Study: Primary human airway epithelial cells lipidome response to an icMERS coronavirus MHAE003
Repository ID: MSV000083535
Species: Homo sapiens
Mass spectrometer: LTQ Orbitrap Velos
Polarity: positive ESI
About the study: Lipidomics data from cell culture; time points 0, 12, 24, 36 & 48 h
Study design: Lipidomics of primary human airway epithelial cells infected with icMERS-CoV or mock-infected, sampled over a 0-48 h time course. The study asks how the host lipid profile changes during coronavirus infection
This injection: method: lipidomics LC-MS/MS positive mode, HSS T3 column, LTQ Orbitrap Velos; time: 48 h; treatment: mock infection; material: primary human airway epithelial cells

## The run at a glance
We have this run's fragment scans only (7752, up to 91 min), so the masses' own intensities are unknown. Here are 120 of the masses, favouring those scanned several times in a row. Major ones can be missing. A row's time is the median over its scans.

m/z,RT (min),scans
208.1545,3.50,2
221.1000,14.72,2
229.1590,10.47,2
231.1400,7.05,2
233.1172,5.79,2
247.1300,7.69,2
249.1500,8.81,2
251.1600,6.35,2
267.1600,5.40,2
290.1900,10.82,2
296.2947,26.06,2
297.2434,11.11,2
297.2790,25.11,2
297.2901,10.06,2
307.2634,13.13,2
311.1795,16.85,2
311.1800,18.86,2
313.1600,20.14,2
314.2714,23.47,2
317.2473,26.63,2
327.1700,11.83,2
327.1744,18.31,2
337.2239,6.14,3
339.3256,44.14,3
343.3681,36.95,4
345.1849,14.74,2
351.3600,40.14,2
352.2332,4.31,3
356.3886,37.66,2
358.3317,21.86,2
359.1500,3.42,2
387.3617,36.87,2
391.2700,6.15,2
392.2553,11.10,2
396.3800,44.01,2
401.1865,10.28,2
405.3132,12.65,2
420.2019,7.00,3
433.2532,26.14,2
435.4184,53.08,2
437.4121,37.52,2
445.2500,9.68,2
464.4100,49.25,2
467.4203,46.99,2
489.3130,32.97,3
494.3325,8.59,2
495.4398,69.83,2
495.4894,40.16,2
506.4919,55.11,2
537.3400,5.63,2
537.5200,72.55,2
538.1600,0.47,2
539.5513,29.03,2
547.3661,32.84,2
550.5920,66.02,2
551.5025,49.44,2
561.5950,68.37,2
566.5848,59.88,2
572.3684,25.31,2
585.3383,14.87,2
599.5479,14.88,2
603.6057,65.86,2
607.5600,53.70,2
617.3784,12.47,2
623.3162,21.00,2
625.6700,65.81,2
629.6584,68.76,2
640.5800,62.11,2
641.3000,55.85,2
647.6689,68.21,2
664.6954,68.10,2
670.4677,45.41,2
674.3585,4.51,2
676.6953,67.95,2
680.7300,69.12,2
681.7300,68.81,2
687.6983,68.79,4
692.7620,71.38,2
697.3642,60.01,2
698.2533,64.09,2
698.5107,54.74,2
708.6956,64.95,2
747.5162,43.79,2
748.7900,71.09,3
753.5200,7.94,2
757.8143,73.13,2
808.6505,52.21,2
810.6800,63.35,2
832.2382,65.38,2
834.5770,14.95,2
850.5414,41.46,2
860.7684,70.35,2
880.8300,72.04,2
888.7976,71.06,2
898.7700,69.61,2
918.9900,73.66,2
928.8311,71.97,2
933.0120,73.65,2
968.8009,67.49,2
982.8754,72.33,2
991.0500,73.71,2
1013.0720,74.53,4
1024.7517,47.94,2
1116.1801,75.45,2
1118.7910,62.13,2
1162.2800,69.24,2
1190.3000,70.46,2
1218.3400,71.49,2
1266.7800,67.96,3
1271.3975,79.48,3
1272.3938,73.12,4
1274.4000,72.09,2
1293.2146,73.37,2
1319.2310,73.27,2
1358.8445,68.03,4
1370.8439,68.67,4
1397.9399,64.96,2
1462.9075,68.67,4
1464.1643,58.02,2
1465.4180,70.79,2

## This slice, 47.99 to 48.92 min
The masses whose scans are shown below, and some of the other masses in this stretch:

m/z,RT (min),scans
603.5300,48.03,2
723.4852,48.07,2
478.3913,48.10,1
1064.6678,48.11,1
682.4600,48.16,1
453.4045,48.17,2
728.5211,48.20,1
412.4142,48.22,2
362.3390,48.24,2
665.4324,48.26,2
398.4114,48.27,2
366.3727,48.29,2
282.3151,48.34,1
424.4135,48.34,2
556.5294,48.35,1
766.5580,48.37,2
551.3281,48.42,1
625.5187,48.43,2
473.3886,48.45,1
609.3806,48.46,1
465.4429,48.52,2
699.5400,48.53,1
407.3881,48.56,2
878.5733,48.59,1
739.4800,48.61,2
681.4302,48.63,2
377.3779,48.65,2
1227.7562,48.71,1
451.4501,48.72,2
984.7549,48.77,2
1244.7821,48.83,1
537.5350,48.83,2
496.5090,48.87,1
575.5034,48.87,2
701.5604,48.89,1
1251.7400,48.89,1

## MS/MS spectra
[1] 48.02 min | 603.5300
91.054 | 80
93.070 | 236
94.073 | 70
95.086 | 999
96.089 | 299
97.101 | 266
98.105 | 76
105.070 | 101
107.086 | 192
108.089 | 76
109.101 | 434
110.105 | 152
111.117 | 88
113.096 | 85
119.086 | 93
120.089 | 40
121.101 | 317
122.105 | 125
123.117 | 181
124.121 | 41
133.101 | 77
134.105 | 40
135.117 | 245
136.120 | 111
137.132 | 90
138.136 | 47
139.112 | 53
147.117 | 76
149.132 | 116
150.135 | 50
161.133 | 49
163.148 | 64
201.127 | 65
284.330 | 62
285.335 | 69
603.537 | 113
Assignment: Low-mass fragments fit 163.148 C12H19+, 149.132 C11H17+, 147.117 C11H15+, 137.132 C10H17+, 135.117 C10H15+, 133.101 C10H13+, 123.117 C9H15+, 121.101 C9H13+, 119.086 C9H11+, 111.117 C8H15+, 109.101 C8H13+, 107.086 C8H11+, 105.070 C8H9+, 97.101 C7H13+, 95.086 C7H11+, 93.070 C7H9+, 91.054 C7H7+. Candidate ion formulas, none certain: C34H71N2O6+, score 0.29.

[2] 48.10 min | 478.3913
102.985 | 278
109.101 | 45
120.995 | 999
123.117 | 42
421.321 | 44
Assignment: Candidate ion formulas, none certain: C26H56NO4S+, score 0.21.

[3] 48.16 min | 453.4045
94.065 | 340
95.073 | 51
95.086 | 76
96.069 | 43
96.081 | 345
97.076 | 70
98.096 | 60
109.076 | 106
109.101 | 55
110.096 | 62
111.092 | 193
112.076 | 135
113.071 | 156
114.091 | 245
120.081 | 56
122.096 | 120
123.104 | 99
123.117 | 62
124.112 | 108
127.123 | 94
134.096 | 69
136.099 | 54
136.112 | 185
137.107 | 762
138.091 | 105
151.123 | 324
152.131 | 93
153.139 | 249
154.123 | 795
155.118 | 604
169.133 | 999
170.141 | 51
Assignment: Ion C27H53N2O3+, likely [M+H]+ of C27H52N2O3; structure open. Confidence 0.80.
Assigned peaks: 94.065 C6H8N+; 95.086 C7H11+; 96.081 C6H10N+; 97.076 C5H9N2+; 98.096 C6H12N+; 109.076 C6H9N2+; 109.101 C8H13+; 110.096 C7H12N+; 111.092 C6H11N2+; 112.076 C6H10NO+; 113.071 C5H9N2O+; 114.091 C6H12NO+; 120.081 C8H10N+; 122.096 C8H12N+; 123.117 C9H15+; 124.112 C8H14N+; 127.123 C7H15N2+; 134.096 C9H12N+; 136.112 C9H14N+; 137.107 C8H13N2+; 138.091 C8H12NO+; 151.123 C9H15N2+; 153.139 C9H17N2+; 154.123 C9H16NO+; 155.118 C8H15N2O+; 169.133 C9H17N2O+

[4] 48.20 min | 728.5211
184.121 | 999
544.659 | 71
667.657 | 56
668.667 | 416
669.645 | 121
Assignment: Best ion formula, uncertain: C40H75NO8P+. A better scan would help confirm this. Some main peaks are unassigned, so the spectrum may be mixed.

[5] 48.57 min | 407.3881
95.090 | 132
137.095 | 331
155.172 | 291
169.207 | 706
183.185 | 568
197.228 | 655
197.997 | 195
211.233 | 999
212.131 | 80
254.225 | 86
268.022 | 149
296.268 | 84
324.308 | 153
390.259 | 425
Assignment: The ion is C27H51O2+. A better scan would help confirm this. Some main peaks are unassigned, so the spectrum may be mixed.

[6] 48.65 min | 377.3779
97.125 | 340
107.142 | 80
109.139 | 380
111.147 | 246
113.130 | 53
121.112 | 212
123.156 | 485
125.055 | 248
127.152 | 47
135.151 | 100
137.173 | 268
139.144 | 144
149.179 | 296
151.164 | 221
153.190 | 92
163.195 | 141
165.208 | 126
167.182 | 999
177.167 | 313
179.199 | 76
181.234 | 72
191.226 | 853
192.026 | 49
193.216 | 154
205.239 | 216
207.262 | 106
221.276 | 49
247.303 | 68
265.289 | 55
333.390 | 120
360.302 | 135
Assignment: Best ion formula, uncertain: C26H49O+. A better scan would help confirm this. Some main peaks are unassigned, so the spectrum may be mixed.

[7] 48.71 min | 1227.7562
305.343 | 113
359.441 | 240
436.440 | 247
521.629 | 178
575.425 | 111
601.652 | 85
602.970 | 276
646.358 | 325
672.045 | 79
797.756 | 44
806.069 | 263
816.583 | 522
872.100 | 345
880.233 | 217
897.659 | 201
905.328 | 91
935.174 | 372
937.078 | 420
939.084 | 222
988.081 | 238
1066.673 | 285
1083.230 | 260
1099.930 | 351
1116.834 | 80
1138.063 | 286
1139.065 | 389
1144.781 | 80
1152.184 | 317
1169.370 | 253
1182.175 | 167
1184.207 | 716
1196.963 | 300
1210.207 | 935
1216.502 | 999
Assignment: Best ion formula, uncertain: C60H111N2O23+. Another ion of the same compound would help confirm this. Some main peaks are unassigned, so the spectrum may be mixed.

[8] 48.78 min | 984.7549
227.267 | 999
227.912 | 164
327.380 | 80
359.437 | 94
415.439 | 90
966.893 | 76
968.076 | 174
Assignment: Best ion formula, uncertain: C52H106NO15+. A better scan would help confirm this. Some main peaks are unassigned, so the spectrum may be mixed.

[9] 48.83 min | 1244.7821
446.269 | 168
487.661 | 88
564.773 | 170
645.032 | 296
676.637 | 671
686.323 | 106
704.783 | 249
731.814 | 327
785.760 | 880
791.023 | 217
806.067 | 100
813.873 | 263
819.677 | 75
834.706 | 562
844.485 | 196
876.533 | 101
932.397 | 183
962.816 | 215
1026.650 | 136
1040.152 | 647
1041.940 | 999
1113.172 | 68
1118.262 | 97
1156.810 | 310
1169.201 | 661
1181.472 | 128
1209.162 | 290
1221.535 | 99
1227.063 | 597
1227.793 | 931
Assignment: Best ion formula, uncertain: C60H114N3O23+. Another ion of the same compound would help confirm this. Some main peaks are unassigned, so the spectrum may be mixed.

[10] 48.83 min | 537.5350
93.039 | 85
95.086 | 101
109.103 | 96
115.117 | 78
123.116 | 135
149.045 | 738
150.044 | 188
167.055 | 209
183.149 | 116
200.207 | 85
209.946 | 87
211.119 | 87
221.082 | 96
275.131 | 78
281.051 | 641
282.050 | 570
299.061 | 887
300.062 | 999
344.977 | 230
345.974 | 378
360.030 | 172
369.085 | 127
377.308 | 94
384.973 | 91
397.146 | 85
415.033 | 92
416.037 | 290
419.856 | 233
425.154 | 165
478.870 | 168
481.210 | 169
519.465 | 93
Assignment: Low-mass fragments fit 123.116 C9H15+, 95.086 C7H11+.

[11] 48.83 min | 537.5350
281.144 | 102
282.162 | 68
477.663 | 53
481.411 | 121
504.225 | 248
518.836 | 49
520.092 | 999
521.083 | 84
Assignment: Best ion formula, uncertain: C34H69N2O2+. A better scan would help confirm this.

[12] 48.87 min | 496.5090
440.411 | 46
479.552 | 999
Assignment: Best ion formula, uncertain: C32H66NO2+. A better scan would help confirm this. Some main peaks are unassigned, so the spectrum may be mixed.

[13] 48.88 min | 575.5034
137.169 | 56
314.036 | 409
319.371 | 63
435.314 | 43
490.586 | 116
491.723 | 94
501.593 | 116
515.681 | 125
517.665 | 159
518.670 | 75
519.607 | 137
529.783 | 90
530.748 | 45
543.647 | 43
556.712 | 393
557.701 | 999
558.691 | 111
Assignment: The ion is C37H67O4+. A better scan would help confirm this. Some main peaks are unassigned, so the spectrum may be mixed.

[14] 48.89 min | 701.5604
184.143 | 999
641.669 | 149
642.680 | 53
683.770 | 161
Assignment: Best ion formula, uncertain: C39H78N2O6P+. A better scan would help confirm this. Some main peaks are unassigned, so the spectrum may be mixed.

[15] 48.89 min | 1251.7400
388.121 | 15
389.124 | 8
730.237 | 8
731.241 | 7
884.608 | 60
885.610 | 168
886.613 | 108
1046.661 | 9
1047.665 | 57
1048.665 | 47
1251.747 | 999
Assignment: Best ion formula, uncertain: C60H110N2NaO23+. The selected precursor is its M+2 isotope peak. Confidence 0.69.

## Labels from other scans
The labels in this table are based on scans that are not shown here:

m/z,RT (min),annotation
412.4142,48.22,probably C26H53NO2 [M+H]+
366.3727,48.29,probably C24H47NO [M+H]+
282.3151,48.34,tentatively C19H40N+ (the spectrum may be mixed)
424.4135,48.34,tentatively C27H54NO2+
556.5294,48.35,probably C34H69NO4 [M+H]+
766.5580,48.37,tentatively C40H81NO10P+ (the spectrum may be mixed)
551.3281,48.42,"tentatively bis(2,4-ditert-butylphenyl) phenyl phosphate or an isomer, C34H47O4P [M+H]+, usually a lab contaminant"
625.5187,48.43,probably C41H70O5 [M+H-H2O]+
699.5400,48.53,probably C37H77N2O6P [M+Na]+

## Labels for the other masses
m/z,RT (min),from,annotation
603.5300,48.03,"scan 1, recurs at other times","no label (perhaps background, or a peak's tail)"
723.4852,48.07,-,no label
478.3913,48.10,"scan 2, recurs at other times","no label (perhaps background, or a peak's tail)"
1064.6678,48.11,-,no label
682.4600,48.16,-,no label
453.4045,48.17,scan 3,probably C27H52N2O3 [M+H]+
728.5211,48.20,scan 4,tentatively C40H75NO8P+ (the spectrum may be mixed)
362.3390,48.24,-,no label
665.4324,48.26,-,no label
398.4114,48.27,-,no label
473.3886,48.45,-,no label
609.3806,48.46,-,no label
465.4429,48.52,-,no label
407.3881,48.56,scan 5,probably C27H51O2+ (the spectrum may be mixed)
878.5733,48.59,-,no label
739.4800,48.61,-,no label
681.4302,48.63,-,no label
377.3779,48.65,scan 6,tentatively C26H49O+ (the spectrum may be mixed)
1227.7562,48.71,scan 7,tentatively C60H111N2O23+ (the spectrum may be mixed)
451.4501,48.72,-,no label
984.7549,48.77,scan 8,tentatively C52H106NO15+ (the spectrum may be mixed)
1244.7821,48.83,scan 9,tentatively C60H114N3O23+ (the spectrum may be mixed)
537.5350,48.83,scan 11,tentatively C34H69N2O2+
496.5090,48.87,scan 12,tentatively C32H66NO2+ (the spectrum may be mixed)
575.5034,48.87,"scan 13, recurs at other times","probably C37H67O4+ (the spectrum may be mixed) (perhaps background, or a peak's tail)"
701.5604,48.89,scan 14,tentatively C39H78N2O6P+ (the spectrum may be mixed)
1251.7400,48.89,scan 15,perhaps an isotope peak of C60H110N2NaO23+